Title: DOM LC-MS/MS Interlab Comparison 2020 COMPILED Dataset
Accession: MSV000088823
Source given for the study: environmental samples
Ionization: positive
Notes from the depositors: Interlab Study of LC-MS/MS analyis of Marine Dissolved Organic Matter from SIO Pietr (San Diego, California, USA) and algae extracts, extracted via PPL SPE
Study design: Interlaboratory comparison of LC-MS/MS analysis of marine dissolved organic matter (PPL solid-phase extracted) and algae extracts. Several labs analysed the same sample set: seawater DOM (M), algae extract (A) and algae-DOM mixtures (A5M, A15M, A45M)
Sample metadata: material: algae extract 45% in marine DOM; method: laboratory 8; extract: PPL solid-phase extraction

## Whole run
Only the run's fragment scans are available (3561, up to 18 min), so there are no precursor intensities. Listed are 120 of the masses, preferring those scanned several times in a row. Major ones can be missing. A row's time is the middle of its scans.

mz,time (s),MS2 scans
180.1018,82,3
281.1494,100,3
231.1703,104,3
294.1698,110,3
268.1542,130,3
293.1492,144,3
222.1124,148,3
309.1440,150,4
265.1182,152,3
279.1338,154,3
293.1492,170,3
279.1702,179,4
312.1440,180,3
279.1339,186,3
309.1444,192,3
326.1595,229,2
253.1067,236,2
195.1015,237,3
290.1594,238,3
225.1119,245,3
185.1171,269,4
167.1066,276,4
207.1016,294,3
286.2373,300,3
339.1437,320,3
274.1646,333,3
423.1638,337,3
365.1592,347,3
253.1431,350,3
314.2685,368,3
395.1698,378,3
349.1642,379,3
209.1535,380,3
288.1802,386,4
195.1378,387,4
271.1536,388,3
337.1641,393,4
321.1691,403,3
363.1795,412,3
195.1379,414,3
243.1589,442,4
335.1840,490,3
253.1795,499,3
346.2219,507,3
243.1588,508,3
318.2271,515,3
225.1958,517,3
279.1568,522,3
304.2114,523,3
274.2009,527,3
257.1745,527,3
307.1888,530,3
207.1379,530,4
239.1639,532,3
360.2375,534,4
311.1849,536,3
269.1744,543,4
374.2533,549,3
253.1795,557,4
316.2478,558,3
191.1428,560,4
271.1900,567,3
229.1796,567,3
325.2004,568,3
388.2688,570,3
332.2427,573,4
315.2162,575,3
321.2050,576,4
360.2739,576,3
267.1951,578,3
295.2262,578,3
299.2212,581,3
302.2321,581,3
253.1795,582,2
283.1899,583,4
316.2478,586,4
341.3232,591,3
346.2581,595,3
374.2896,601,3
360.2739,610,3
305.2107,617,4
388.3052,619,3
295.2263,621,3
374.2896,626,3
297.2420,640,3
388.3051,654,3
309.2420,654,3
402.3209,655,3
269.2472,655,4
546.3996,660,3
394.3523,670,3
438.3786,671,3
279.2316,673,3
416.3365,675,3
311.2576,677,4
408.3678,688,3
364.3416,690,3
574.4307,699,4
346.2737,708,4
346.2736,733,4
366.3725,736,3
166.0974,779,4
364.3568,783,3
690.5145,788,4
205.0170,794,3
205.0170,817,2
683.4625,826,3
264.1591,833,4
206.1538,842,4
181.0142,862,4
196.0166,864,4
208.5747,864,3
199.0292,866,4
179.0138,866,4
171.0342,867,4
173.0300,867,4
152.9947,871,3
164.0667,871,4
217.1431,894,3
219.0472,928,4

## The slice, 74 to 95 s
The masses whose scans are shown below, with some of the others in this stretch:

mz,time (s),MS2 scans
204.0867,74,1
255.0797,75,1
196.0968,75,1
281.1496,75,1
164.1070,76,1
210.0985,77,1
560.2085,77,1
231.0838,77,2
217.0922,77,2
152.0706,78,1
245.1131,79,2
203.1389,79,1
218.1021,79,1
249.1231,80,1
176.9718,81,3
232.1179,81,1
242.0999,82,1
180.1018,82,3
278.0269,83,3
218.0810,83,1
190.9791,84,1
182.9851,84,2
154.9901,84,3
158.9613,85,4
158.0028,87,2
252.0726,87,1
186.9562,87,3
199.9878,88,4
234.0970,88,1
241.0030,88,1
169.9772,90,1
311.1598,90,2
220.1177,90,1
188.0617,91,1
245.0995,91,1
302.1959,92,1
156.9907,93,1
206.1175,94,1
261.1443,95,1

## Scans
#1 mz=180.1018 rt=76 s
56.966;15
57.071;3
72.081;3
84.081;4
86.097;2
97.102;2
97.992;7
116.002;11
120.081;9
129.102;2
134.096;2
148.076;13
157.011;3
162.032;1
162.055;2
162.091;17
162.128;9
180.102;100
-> Likely formula C10H13NO2 ([M+H]+, ion C10H14NO2+).

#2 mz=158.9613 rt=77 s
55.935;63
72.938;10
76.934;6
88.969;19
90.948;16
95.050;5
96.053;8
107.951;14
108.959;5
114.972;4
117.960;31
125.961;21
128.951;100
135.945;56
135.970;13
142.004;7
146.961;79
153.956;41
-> Likely salt cluster ion.

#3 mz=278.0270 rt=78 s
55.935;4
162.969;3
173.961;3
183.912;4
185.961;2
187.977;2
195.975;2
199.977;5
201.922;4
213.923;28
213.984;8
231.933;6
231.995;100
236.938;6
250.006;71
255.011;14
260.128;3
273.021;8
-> Likely metal adduct ion.

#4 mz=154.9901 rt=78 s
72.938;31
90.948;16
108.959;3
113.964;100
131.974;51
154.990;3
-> Likely inorganic or metal-containing ion.

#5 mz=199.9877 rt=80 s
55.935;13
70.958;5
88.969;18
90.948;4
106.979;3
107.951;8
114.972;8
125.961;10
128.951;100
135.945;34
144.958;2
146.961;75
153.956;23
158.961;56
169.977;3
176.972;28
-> Likely inorganic or metal-containing ion.

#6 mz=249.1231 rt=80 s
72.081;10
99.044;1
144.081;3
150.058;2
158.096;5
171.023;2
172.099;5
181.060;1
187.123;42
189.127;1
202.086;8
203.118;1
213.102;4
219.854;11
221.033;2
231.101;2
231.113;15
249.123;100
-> Tentative composition C13H17N2O3+.
Peak formulas, by exact mass:
72.081 C4H10N+
144.081 C10H10N+
158.096 C11H12N+ (C2H5NO3 lost)
172.099 C11H12N2+•
187.123 C12H15N2+ (CH2O3 lost)
202.086 C12H12NO2+ (CH5NO lost)
213.102 C13H13N2O+ (2 H2O lost)
231.113 C13H15N2O2+ (H2O lost)
249.123 C13H17N2O3+ precursor

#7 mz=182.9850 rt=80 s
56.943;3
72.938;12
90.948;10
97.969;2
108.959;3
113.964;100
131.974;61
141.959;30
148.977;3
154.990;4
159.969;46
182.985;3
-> Likely inorganic or metal-containing ion.

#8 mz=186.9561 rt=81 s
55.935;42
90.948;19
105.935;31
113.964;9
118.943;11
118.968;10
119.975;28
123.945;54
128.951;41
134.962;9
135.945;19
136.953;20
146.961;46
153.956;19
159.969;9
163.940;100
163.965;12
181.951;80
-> Likely inorganic or metal-containing ion.

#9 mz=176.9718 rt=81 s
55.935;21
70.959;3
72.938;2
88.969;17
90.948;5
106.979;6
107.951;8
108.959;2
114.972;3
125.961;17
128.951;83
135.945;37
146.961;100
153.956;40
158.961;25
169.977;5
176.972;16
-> Likely inorganic or metal-containing ion.

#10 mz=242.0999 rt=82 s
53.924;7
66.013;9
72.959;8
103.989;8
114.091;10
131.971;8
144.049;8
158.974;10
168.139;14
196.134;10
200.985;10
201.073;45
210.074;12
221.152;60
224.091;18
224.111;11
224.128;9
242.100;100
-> Composition C9H17NNaO5+; not identified further. Another ion of the same compound would help confirm this.

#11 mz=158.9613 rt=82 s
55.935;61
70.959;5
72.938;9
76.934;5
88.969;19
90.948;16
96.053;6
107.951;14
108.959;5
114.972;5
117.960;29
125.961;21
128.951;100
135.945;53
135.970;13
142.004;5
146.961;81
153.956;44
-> Likely salt cluster ion.

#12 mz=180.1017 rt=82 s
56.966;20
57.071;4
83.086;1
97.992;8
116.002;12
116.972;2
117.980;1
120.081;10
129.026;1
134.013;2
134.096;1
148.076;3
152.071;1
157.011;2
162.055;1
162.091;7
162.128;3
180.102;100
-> Likely formula C10H13NO2 ([M+H]+, ion C10H14NO2+).

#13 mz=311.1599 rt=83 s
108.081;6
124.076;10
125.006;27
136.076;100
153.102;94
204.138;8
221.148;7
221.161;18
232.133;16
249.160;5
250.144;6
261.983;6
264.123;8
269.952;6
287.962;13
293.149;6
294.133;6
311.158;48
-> Likely formula C15H22N2O5 ([M+H]+, ion C15H23N2O5+). This scan alone may not settle the call.
Peak formulas, by exact mass:
108.081 C7H10N+
124.076 C7H10NO+
136.076 C8H10NO+
153.102 C8H13N2O+
204.138 C13H18NO+
232.133 C14H18NO2+ (CH5NO3 lost)
249.160 C14H21N2O2+ (CH2O3 lost)
250.144 C14H20NO3+ (CH3NO2 lost)
264.123 C14H18NO4+ (CH5NO lost)
293.149 C15H21N2O4+ (H2O lost)
294.133 C15H20NO5+ (NH3 lost)
311.158 C15H23N2O5+ precursor
Ranked candidates for C15H22N2O5 [M+H]+:
NCCCCC(NC(Cc1ccc(O)cc1)C(=O)O)C(=O)O: 0.15
NC(CCCCNC(Cc1ccc(O)cc1)C(=O)O)C(=O)O: 0.06
something else: 0.79

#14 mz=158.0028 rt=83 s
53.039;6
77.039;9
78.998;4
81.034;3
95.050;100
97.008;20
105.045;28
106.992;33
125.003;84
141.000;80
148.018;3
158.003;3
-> No confident match or formula.

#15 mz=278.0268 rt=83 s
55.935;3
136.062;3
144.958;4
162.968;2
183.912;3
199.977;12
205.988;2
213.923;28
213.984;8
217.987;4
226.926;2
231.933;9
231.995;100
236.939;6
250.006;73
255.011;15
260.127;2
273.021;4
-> Likely metal adduct ion.

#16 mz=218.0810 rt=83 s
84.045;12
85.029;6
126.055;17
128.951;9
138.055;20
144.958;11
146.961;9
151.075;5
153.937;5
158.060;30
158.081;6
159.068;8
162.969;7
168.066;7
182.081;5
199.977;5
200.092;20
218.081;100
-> Likely formula C12H11NO3 ([M+H]+, ion C12H12NO3+).
Peak formulas, by exact mass:
84.045 C4H6NO+
85.029 C4H5O2+
126.055 C6H8NO2+ (C6H4O lost)
138.055 C7H8NO2+ (C5H4O lost)
151.075 C9H11O2+ (C3HNO lost)
158.060 C10H8NO+ (C2H4O2 lost)
159.068 C10H9NO+•
168.066 C8H10NO3+ (C4H2 lost)
218.081 C12H12NO3+ precursor

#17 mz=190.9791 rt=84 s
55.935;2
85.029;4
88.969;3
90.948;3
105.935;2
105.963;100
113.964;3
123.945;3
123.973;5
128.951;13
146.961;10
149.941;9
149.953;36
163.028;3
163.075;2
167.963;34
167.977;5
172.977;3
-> Likely inorganic or metal-containing ion.

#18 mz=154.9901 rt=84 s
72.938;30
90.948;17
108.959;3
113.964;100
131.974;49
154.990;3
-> Likely inorganic or metal-containing ion.

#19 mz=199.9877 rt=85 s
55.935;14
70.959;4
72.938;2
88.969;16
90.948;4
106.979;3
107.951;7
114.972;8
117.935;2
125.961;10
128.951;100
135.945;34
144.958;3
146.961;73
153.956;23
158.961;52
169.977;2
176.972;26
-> Likely inorganic or metal-containing ion.

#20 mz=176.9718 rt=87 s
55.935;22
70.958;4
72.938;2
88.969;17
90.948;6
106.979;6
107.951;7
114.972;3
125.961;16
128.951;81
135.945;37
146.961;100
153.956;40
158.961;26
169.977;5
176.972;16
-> Likely inorganic or metal-containing ion.

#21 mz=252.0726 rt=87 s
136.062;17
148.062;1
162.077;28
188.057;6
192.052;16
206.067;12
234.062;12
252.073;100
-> Likely 2-(9H-purin-6-ylamino)butanedioic acid, O=C(O)CC(Nc1ncnc2[nH]cnc12)C(=O)O (C9H9N5O4, [M+H]+). Class: Carboxylic acids and derivatives.
Peak formulas, by exact mass:
136.062 C5H6N5+ protonated adenine
162.077 C7H8N5+ (C2H2O4 lost)
188.057 C8H6N5O+ (CH2O2 + H2O lost)
192.052 C7H6N5O2+ from *C(Nc1ncnc2[nH]cnc12)C(=O)O
206.067 C8H8N5O2+ (CH2O2 lost)
234.062 C9H8N5O3+ (H2O lost)
252.073 C9H10N5O4+ precursor
Ranked candidates for C9H9N5O4 [M+H]+:
2-(9H-purin-6-ylamino)butanedioic acid, O=C(O)CC(Nc1ncnc2[nH]cnc12)C(=O)O: 0.71
something else: 0.29

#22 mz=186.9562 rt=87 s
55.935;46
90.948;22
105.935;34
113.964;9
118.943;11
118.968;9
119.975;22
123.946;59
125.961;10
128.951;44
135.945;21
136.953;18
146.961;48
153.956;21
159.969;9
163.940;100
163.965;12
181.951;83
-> Likely inorganic or metal-containing ion.

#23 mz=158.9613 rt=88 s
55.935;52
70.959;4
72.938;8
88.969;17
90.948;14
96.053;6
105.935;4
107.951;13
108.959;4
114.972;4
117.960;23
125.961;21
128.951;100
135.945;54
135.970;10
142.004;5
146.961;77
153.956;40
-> Likely salt cluster ion.

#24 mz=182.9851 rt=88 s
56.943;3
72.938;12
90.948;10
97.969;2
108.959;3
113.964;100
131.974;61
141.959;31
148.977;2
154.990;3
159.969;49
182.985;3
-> Likely inorganic or metal-containing ion.

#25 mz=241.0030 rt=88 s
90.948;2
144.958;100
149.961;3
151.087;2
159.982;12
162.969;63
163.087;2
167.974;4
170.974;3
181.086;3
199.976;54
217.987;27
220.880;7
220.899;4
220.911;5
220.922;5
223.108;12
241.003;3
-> Likely inorganic or metal-containing ion.

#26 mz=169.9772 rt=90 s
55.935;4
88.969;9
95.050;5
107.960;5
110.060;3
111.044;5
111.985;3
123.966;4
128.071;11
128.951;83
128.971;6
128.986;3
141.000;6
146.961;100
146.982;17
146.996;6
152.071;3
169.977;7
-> Likely inorganic or metal-containing ion.

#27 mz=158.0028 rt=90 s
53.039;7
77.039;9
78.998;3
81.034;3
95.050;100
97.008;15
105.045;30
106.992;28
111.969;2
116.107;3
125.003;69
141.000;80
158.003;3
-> No confident match or formula.

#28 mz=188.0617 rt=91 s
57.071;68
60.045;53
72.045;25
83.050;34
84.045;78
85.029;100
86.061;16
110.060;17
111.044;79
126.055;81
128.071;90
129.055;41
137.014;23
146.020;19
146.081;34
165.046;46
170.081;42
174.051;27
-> By mass alone: 128.071 C6H10NO2+, 126.055 C6H8NO2+, 111.044 C6H7O2+, 110.060 C6H8NO+.

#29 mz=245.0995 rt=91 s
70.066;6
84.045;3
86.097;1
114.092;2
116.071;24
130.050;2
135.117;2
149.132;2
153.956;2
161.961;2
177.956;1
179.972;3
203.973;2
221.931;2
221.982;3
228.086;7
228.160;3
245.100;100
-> By mass alone: 116.071 C5H10NO2+, 114.092 C6H12NO+, 84.045 C4H6NO+, 70.066 C4H8N+.

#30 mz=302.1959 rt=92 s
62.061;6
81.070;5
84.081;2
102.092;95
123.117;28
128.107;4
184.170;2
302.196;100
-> Tentatively CC1(C)CC(OC(=O)CCC(=O)O)CC(C)(C)N1CCO (C15H27NO5, [M+H]+).
Peak formulas, by exact mass:
62.061 C2H8NO+
81.070 C6H9+
102.092 C5H12NO+
123.117 C9H15+
128.107 C7H14NO+
302.196 C15H28NO5+ precursor
Ranked candidates for C15H27NO5 [M+H]+:
CC1(C)CC(OC(=O)CCC(=O)O)CC(C)(C)N1CCO: 0.65
CC1(C)CC(O)CC(C)(C)N1CCOC(=O)CCC(=O)O: 0.05
CCON1C(C)(C)CC(OC(=O)CCC(=O)O)CC1(C)C: 0.04
CC(O)N1C(C)(C)CC(OC(=O)CCC(=O)O)CC1(C)C: 0.03
something else: 0.23

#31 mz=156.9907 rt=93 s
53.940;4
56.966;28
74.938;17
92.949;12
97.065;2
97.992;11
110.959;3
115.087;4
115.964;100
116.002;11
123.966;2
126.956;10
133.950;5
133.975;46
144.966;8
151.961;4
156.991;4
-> Likely inorganic or metal-containing ion.

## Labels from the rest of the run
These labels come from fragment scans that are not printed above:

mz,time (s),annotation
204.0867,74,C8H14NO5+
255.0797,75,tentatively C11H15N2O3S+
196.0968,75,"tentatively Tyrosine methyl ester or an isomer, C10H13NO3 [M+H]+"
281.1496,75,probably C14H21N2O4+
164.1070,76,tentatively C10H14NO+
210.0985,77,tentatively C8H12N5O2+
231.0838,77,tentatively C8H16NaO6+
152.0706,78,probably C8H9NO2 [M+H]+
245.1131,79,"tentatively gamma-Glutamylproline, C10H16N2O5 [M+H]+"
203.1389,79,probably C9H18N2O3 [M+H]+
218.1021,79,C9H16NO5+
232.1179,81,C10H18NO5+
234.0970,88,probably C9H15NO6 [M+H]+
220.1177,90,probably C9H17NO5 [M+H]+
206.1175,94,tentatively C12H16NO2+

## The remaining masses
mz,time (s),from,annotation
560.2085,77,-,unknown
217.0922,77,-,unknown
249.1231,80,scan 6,tentatively C13H17N2O3+
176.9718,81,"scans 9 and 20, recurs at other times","probably an inorganic or metal-containing ion (perhaps background, or a peak's tail)"
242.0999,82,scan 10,probably C9H17NNaO5+
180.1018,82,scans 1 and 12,probably C10H13NO2 [M+H]+
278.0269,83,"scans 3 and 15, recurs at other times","probably a metal adduct ion (perhaps background, or a peak's tail)"
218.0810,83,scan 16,probably C12H11NO3 [M+H]+
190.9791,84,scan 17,probably an inorganic or metal-containing ion
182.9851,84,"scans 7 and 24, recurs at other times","probably an inorganic or metal-containing ion (perhaps background, or a peak's tail)"
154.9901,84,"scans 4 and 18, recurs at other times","probably an inorganic or metal-containing ion (perhaps background, or a peak's tail)"
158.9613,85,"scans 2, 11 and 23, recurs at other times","probably a salt cluster ion (perhaps background, or a peak's tail)"
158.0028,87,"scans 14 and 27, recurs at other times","unknown (perhaps background, or a peak's tail)"
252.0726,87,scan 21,"likely 2-(9H-purin-6-ylamino)butanedioic acid, C9H9N5O4 [M+H]+"
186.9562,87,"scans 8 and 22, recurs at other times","probably an inorganic or metal-containing ion (perhaps background, or a peak's tail)"
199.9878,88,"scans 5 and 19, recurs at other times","probably an inorganic or metal-containing ion (perhaps background, or a peak's tail)"
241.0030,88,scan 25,probably an inorganic or metal-containing ion
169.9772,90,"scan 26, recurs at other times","probably an inorganic or metal-containing ion (perhaps background, or a peak's tail)"
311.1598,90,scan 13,probably C15H22N2O5 [M+H]+
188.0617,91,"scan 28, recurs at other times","unknown (perhaps background, or a peak's tail)"
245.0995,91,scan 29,unknown
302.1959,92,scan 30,"tentatively CC1(C)CC(OC(=O)CCC(=O)O)CC(C)(C)N1CCO, C15H27NO5 [M+H]+, usually a lab contaminant"
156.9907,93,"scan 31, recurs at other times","probably an inorganic or metal-containing ion (perhaps background, or a peak's tail)"
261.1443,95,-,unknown